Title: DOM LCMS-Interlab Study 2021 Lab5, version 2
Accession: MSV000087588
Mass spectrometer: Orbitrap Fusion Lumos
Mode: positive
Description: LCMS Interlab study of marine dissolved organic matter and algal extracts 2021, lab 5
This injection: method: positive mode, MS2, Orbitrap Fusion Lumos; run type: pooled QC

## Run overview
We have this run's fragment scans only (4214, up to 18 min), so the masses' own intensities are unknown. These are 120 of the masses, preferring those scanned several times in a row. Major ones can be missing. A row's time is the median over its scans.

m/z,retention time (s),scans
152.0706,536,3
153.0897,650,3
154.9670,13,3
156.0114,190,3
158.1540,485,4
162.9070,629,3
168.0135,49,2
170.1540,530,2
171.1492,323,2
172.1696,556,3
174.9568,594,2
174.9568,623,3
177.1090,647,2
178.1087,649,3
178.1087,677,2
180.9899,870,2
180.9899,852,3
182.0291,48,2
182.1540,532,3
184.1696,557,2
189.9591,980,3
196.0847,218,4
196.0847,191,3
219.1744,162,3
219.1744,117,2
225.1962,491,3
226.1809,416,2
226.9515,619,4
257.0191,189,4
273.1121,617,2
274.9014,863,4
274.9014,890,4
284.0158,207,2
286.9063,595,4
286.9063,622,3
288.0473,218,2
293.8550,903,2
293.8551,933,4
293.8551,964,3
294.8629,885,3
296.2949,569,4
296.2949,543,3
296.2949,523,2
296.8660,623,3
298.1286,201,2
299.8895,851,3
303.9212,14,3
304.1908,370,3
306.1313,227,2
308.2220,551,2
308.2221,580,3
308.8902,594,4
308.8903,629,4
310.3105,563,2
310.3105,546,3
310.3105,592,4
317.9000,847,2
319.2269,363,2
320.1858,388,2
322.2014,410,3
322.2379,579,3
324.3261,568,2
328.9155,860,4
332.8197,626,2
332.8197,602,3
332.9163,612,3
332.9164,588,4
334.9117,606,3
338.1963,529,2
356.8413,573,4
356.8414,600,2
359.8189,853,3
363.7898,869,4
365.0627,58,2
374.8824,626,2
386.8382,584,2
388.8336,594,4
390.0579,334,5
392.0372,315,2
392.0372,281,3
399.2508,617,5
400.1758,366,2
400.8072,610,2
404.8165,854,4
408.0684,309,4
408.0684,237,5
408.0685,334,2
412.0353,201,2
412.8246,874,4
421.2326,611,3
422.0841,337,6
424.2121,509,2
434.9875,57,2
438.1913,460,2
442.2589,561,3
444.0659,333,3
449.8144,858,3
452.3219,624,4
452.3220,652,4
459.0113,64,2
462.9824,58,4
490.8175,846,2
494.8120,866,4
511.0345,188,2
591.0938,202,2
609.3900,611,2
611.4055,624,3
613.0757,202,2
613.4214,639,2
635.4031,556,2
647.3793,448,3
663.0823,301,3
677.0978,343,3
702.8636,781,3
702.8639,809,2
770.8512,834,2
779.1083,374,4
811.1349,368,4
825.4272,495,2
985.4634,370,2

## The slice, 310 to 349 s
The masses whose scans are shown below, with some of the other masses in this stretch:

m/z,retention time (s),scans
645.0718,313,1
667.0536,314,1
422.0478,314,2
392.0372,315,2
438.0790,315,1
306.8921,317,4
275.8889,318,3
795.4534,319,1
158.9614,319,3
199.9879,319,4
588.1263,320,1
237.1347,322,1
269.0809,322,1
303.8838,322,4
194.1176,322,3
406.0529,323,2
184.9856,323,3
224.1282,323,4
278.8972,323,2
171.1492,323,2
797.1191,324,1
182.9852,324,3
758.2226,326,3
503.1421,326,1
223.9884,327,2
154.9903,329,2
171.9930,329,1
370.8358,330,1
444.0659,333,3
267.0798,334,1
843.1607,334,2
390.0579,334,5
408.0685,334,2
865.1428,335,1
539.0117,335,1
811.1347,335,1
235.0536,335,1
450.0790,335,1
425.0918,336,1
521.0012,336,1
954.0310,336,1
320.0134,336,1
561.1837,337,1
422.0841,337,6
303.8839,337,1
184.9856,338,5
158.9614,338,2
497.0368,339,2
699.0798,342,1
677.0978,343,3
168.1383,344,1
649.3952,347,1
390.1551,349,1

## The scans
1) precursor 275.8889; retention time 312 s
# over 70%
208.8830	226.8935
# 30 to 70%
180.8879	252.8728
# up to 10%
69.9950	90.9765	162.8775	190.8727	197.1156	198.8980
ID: Likely inorganic or metal-containing ion. Estimated probability 0.80.

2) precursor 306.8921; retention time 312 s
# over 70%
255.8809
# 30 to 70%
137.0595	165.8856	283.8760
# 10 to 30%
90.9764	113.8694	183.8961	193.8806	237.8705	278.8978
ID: Likely inorganic or metal-containing ion. Estimated probability 0.80.

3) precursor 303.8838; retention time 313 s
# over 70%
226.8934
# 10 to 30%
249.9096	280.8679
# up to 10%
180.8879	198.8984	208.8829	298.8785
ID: Likely inorganic or metal-containing ion. Estimated probability 0.80.

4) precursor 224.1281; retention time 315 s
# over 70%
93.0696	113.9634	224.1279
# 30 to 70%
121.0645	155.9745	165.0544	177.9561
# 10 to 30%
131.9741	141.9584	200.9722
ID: Tentative composition C12H18NO3+. Some main peaks are unassigned, so the spectrum may be mixed.

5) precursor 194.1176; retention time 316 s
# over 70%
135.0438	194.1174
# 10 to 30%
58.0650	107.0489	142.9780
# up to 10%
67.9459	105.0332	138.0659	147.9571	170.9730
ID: C11H16NO2+; most likely C11H16NO2 as [M]+. No structure assigned. Estimated probability 0.85.
Assigned peaks:
- 194.1174: C11H16NO2+ precursor
- 135.0438: C8H7O2+ loss of C3H9N
- 107.0489: C7H7O+ loss of C4H9NO
- 105.0332: C7H5O+ loss of C4H11NO
- 58.0650: C3H8N+ loss of C8H8O2
Candidates for C11H16NO2 [M]+, with the chance of each:
- (4-carboxyphenyl)methyl-trimethylazanium, C[N+](C)(C)Cc1ccc(C(=O)O)cc1: 56%
- (3-carboxyphenyl)methyl-trimethylazanium, C[N+](C)(C)Cc1cccc(C(=O)O)c1: 6%
- not listed: 38%

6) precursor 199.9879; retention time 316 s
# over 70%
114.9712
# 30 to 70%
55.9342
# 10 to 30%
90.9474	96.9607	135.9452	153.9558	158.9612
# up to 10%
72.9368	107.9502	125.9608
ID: Likely inorganic or metal-containing ion. Estimated probability 0.80.

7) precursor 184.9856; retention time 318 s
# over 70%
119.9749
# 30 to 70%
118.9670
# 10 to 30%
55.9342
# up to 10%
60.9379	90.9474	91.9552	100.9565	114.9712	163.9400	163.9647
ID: Likely inorganic or metal-containing ion. Estimated probability 0.80.

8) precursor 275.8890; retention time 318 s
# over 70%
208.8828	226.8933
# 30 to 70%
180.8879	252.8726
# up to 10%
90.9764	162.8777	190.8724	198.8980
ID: Likely inorganic or metal-containing ion. Estimated probability 0.80.

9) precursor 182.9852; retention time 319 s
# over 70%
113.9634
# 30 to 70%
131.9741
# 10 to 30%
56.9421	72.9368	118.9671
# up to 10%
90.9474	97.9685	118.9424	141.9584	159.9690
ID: Likely inorganic or metal-containing ion. Estimated probability 0.80.

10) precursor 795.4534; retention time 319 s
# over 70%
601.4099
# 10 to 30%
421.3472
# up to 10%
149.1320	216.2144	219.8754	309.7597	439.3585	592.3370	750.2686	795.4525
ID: C42H67O14+; most likely C42H66O14 as [M+H]+. No structure assigned. Estimated probability 0.74.
Assigned peaks:
- 795.4525: C42H67O14+ precursor
- 601.4099: C36H57O7+ loss of C6H10O7
- 149.1320: C11H17+

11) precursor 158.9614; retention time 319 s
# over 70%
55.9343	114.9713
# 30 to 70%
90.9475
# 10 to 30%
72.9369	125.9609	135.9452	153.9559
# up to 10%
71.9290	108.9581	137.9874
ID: Likely salt cluster ion. Estimated probability 0.80.

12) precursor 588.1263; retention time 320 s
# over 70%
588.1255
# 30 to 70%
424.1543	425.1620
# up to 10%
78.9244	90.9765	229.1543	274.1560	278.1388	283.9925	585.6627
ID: Ranked ion formulas (unconfirmed): C30H26N3O6S2+, score 0.10.

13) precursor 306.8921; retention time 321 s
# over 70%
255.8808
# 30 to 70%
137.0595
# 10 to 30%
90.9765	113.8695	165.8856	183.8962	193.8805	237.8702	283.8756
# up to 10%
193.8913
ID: Likely inorganic or metal-containing ion. Estimated probability 0.80.

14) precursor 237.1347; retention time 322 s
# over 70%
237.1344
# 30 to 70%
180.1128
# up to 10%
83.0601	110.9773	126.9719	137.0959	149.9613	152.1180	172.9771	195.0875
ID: Tentative composition C11H17N4O2+. Estimated probability 0.51.
Assigned peaks:
- 237.1344: C11H17N4O2+ precursor
- 195.0875: C8H11N4O2+ loss of C3H6
- 180.1128: C9H14N3O+ loss of C2H3NO
- 152.1180: C8H14N3+ loss of C3H3NO2
- 137.0959: C9H13O+ loss of C2H4N4O
- 83.0601: C4H7N2+ loss of C7H10N2O2

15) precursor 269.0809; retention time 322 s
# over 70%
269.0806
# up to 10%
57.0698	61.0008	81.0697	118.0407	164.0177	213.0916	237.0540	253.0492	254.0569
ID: Tentatively Formononetin, COc1ccc(-c2coc3cc(O)ccc3c2=O)cc1 or a related isomer (C16H12O4, [M+H]+). Estimated probability 0.65.
Assigned peaks:
- 269.0806: C16H13O4+ precursor
- 254.0569: C15H10O4+•
- 253.0492: C15H9O4+ loss of CH4
- 237.0540: C15H9O3+ loss of CH4O
- 213.0916: C14H13O2+ loss of C2O2
- 118.0407: C8H6O+•
Candidates for C16H12O4 [M+H]+, with the chance of each:
- Formononetin, COc1ccc(-c2coc3cc(O)ccc3c2=O)cc1: 34%
- 9-methoxy-11aH-[1]benzofuro[3,2-c]chromen-3-ol, COc1ccc2c(c1)OC1C2=COc2cc(O)ccc21: 7%
- isoformononetin, COc1ccc2c(=O)c(-c3ccc(O)cc3)coc2c1: 4%
- not listed: 55%

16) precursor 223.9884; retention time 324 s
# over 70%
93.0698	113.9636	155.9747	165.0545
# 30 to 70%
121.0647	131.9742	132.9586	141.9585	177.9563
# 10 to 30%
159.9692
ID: Likely inorganic or metal-containing ion. Estimated probability 0.80.

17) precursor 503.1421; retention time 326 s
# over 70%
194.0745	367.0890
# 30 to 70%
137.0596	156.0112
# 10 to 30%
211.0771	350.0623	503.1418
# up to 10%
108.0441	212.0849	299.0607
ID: Low-mass fragments fit 137.0596 C8H9O2+, 108.0441 C6H6NO+. Ranked ion formulas (unconfirmed): C23H27N4O5S2+, score 0.16.

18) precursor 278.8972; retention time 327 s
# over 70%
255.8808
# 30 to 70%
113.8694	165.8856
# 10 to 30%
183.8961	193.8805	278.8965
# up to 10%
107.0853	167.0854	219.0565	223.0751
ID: Likely inorganic or metal-containing ion. Estimated probability 0.80.

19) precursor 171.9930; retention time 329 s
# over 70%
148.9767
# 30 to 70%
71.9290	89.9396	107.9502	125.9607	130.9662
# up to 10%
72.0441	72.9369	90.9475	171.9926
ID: Likely inorganic or metal-containing ion. Estimated probability 0.80.

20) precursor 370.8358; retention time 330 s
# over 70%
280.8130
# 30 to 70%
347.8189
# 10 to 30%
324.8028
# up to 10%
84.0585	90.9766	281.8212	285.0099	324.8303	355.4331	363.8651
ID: Likely inorganic or metal-containing ion. Estimated probability 0.80.

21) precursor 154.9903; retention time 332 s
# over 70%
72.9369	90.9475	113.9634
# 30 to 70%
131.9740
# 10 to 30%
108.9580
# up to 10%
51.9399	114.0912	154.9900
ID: Likely inorganic or metal-containing ion. Estimated probability 0.80.

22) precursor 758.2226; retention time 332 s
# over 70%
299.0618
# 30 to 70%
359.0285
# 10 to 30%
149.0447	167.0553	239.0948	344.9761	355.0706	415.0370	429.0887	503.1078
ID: Likely siloxane background ion. Estimated probability 0.95.

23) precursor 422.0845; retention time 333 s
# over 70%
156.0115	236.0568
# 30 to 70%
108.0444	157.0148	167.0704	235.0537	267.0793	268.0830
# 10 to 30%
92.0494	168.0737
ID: C18H20N3O5S2+; most likely C18H19N3O5S2 as [M+H]+. No structure assigned. Estimated probability 0.72. Class: Benzene and substituted derivatives. A better scan would help confirm this.
Assigned peaks:
- 268.0830: C15H12N2O3+•
- 267.0793: C12H15N2O3S+ loss of C6H5NO2S
- 236.0568: C14H8N2O2+•
- 235.0537: C11H11N2O2S+ loss of C7H9NO3S
- 167.0704: C9H11O3+
- 156.0115: C6H6NO2S+
- 108.0444: C6H6NO+
- 92.0494: C6H6N+

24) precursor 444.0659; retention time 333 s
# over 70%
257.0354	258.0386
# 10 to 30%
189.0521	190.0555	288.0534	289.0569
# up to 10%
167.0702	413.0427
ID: Appears at about the same time as scan 23, and the two masses fit one molecule, C18H19N3O5S2, as [M+H]+ there and [M+Na]+ here. That would make the ion C18H19N3NaO5S2+.
Assigned peaks:
- 289.0569: C15H10N2NaO3+ loss of C3H9NO2S2
- 288.0534: C12H13N2NaO3S+•
- 257.0354: C11H10N2NaO2S+ loss of C7H9NO3S

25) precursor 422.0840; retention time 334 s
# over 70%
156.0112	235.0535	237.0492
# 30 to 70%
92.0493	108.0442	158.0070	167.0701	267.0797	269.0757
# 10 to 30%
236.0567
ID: C18H20N3O5S2+; most likely C18H19N3O5S2 as [M+H]+. No structure assigned. Estimated probability 0.72.
Assigned peaks:
- 267.0797: C12H15N2O3S+ loss of C6H5NO2S
- 237.0492: C10H9N2O5+ loss of C8H11NS2
- 235.0535: C11H11N2O2S+ loss of C7H9NO3S
- 167.0701: C9H11O3+
- 156.0112: C6H6NO2S+
- 108.0442: C6H6NO+
- 92.0493: C6H6N+

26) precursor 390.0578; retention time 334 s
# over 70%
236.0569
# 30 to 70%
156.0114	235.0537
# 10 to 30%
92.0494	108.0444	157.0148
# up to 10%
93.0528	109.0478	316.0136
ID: C17H16N3O4S2+; most likely C17H15N3O4S2 as [M+H]+. No structure assigned. Estimated probability 0.81. Class: Benzene and substituted derivatives. A better scan would help confirm this.
Assigned peaks:
- 236.0569: C14H8N2O2+•
- 235.0537: C11H11N2O2S+ loss of C6H5NO2S
- 156.0114: C6H6NO2S+
- 108.0444: C6H6NO+
- 92.0494: C6H6N+

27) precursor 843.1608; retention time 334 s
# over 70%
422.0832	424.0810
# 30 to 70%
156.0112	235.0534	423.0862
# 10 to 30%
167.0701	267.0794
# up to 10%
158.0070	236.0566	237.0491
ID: Comes out with scan 23, and together they fit one molecule, C18H19N3O5S2, as [M+H]+ there and [2M+H]+ here. Going by this scan only: The ion at 422.0832 would be the monomer if this is a proton-bound dimer. Low-mass fragments fit 167.0701 C9H11O3+.

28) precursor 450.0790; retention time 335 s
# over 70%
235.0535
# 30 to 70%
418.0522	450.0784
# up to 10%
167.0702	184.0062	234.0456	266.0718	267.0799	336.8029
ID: Mass differences fit CH4O to 418.0522. Ranked ion formulas (unconfirmed): C19H20N3O6S2+, score 0.88. Top candidate: [M+H]+ of C19H19N3O6S2. Assuming C19H20N3O6S2+: peaks explained: 418.0522 C18H16N3O5S2+, 184.0062 C7H6NO3S+, 167.0702 C9H11O3+.

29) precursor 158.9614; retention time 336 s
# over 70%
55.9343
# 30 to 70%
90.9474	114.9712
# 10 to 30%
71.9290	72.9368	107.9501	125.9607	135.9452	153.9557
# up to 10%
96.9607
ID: Likely salt cluster ion. Estimated probability 0.80.

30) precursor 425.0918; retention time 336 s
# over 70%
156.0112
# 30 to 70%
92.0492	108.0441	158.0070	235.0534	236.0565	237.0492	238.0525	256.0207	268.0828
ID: Low-mass fragments fit 108.0441 C6H6NO+, 92.0492 C6H6N+.

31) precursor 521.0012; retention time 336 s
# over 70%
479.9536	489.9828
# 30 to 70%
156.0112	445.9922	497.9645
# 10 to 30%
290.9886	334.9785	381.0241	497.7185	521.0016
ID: Unassigned.

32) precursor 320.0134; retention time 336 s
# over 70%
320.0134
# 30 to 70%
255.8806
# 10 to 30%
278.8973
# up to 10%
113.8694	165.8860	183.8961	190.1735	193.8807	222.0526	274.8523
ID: Likely inorganic or metal-containing ion. Estimated probability 0.80.

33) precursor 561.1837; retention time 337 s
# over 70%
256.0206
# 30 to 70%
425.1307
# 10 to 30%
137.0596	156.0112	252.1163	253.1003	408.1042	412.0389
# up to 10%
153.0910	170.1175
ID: Low-mass fragments fit 170.1175 C9H16NO2+, 153.0910 C9H13O2+, 137.0596 C8H9O2+.

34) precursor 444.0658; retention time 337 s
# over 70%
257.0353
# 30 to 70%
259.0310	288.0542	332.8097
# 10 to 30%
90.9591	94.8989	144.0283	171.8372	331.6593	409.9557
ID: Comes out with scan 23, and together they fit one molecule, C18H19N3O5S2, as [M+H]+ there and [M+Na]+ here. That would make the ion C18H19N3NaO5S2+.
Assigned peaks:
- 288.0542: C12H13N2NaO3S+•
- 257.0353: C11H10N2NaO2S+ loss of C7H9NO3S
- 144.0283: C5H6NO4+

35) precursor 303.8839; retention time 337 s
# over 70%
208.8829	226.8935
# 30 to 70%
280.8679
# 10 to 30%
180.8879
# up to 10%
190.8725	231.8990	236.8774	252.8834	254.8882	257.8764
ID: Likely inorganic or metal-containing ion. Estimated probability 0.80.

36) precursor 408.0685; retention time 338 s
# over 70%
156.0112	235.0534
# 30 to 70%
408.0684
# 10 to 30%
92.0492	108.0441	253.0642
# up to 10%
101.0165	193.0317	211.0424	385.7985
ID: Tentative composition C17H18N3O5S2+. Estimated probability 0.66. Class: Benzene and substituted derivatives.
Assigned peaks:
- 408.0684: C17H18N3O5S2+ precursor
- 253.0642: C11H13N2O3S+ loss of C6H5NO2S
- 235.0534: C11H11N2O2S+ loss of C6H7NO3S
- 211.0424: C10H11O3S+ loss of C7H7N3O2S
- 193.0317: C10H9O2S+
- 156.0112: C6H6NO2S+
- 108.0441: C6H6NO+
- 92.0492: C6H6N+

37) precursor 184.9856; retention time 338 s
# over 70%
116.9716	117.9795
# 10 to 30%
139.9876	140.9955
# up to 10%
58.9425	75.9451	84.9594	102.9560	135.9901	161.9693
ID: Likely inorganic or metal-containing ion. Estimated probability 0.80.

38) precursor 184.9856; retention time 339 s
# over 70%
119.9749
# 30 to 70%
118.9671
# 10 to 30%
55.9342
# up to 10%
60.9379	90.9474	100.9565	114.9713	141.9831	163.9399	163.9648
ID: Likely inorganic or metal-containing ion. Estimated probability 0.80.

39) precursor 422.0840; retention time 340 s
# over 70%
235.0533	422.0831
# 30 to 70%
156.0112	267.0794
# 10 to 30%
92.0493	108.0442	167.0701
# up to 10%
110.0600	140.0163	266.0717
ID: C18H20N3O5S2+; most likely C18H19N3O5S2 as [M+H]+. No structure assigned. Estimated probability 0.77. Class: Benzene and substituted derivatives.
Assigned peaks:
- 422.0831: C18H20N3O5S2+ precursor
- 267.0794: C12H15N2O3S+ loss of C6H5NO2S
- 235.0533: C11H11N2O2S+ loss of C7H9NO3S
- 167.0701: C9H11O3+
- 156.0112: C6H6NO2S+
- 108.0442: C6H6NO+
- 92.0493: C6H6N+

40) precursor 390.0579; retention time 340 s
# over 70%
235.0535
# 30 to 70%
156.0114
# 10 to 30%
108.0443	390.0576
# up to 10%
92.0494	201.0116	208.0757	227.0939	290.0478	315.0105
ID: C17H16N3O4S2+; most likely C17H15N3O4S2 as [M+H]+. No structure assigned. Estimated probability 0.86. Class: Benzene and substituted derivatives.
Assigned peaks:
- 390.0576: C17H16N3O4S2+ precursor
- 235.0535: C11H11N2O2S+ loss of C6H5NO2S
- 156.0114: C6H6NO2S+
- 108.0443: C6H6NO+
- 92.0494: C6H6N+

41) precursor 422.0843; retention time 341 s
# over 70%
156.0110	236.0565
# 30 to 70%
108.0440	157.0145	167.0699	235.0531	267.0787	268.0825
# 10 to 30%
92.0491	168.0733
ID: C18H20N3O5S2+; most likely C18H19N3O5S2 as [M+H]+. No structure assigned. Estimated probability 0.72. Class: Benzene and substituted derivatives. A better scan would help confirm this.
Assigned peaks:
- 267.0787: C12H15N2O3S+ loss of C6H5NO2S
- 236.0565: C12H14NS2+ loss of C6H6N2O5
- 235.0531: C11H11N2O2S+ loss of C7H9NO3S
- 167.0699: C9H11O3+
- 156.0110: C6H6NO2S+
- 108.0440: C6H6NO+
- 92.0491: C6H6N+

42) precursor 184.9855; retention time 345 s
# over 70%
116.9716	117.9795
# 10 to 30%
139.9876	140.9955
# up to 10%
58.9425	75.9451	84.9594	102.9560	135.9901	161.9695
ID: Likely inorganic or metal-containing ion. Estimated probability 0.80.

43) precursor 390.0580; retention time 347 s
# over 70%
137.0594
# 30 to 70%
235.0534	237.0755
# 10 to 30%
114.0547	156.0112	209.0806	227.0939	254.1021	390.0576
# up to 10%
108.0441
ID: C17H16N3O4S2+; most likely C17H15N3O4S2 as [M+H]+. No structure assigned. Estimated probability 0.79. Class: Benzene and substituted derivatives. A better scan would help confirm this.
Assigned peaks:
- 390.0576: C17H16N3O4S2+ precursor
- 235.0534: C11H11N2O2S+ loss of C6H5NO2S
- 227.0939: C14H13NO2+•
- 209.0806: C11H13O4+ loss of C6H3N3S2
- 156.0112: C6H6NO2S+
- 137.0594: C8H9O2+
- 114.0547: C5H8NO2+
- 108.0441: C6H6NO+

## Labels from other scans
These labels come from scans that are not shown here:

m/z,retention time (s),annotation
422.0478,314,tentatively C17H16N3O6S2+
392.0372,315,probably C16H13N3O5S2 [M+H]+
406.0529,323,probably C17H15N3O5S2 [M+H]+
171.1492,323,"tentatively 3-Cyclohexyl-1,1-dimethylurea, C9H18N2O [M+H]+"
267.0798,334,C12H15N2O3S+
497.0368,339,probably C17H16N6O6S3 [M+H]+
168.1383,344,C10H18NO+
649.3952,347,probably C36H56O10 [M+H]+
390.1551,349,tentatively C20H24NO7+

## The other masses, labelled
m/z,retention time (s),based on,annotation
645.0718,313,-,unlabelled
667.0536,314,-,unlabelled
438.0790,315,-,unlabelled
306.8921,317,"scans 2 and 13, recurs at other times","probably an inorganic or metal-containing ion (perhaps background, or a peak's tail)"
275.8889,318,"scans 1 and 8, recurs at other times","probably an inorganic or metal-containing ion (perhaps background, or a peak's tail)"
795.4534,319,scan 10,probably C42H66O14 [M+H]+
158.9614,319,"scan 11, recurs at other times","probably a salt cluster ion (perhaps background, or a peak's tail)"
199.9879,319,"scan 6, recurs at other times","probably an inorganic or metal-containing ion (perhaps background, or a peak's tail)"
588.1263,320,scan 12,unlabelled
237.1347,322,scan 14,tentatively C11H17N4O2+
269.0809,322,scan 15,"tentatively Formononetin or an isomer, C16H12O4 [M+H]+"
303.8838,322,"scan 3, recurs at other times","probably an inorganic or metal-containing ion (perhaps background, or a peak's tail)"
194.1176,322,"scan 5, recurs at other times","probably C11H16NO2 [M]+ (perhaps background, or a peak's tail)"
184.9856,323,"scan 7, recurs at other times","probably an inorganic or metal-containing ion (perhaps background, or a peak's tail)"
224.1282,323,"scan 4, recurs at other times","tentatively C12H18NO3+ (the spectrum may be mixed) (perhaps background, or a peak's tail)"
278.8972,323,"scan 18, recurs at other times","probably an inorganic or metal-containing ion (perhaps background, or a peak's tail)"
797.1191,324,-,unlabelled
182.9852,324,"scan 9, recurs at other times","probably an inorganic or metal-containing ion (perhaps background, or a peak's tail)"
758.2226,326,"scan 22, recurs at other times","probably a siloxane background ion (perhaps background, or a peak's tail)"
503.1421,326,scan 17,unlabelled
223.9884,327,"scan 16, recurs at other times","probably an inorganic or metal-containing ion (perhaps background, or a peak's tail)"
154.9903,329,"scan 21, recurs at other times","probably an inorganic or metal-containing ion (perhaps background, or a peak's tail)"
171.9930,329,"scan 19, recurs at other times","probably an inorganic or metal-containing ion (perhaps background, or a peak's tail)"
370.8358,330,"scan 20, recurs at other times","probably an inorganic or metal-containing ion (perhaps background, or a peak's tail)"
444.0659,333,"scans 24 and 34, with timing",probably [M+Na]+ of the molecule that gives 422.0841 (C18H19N3O5S2)
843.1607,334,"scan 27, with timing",probably [2M+H]+ of the molecule that gives 422.0841 (C18H19N3O5S2)
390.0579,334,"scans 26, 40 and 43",probably C17H15N3O4S2 [M+H]+
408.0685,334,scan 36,tentatively C17H18N3O5S2+
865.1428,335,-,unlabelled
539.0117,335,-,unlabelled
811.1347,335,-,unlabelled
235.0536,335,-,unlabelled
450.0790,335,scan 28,unlabelled
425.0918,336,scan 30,unlabelled
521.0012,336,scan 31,unlabelled
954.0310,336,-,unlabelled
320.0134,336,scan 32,probably an inorganic or metal-containing ion
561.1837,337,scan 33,unlabelled
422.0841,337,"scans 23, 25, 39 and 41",probably C18H19N3O5S2 [M+H]+
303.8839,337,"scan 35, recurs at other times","probably an inorganic or metal-containing ion (perhaps background, or a peak's tail)"
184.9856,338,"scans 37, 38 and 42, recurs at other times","probably an inorganic or metal-containing ion (perhaps background, or a peak's tail)"
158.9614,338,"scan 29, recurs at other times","probably a salt cluster ion (perhaps background, or a peak's tail)"
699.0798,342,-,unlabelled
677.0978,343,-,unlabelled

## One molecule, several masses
- At 337 s, 3 masses probably come from one molecule, C18H19N3O5S2: 422.0841 [M+H]+, 444.0659 [M+Na]+ and 843.1607 [2M+H]+.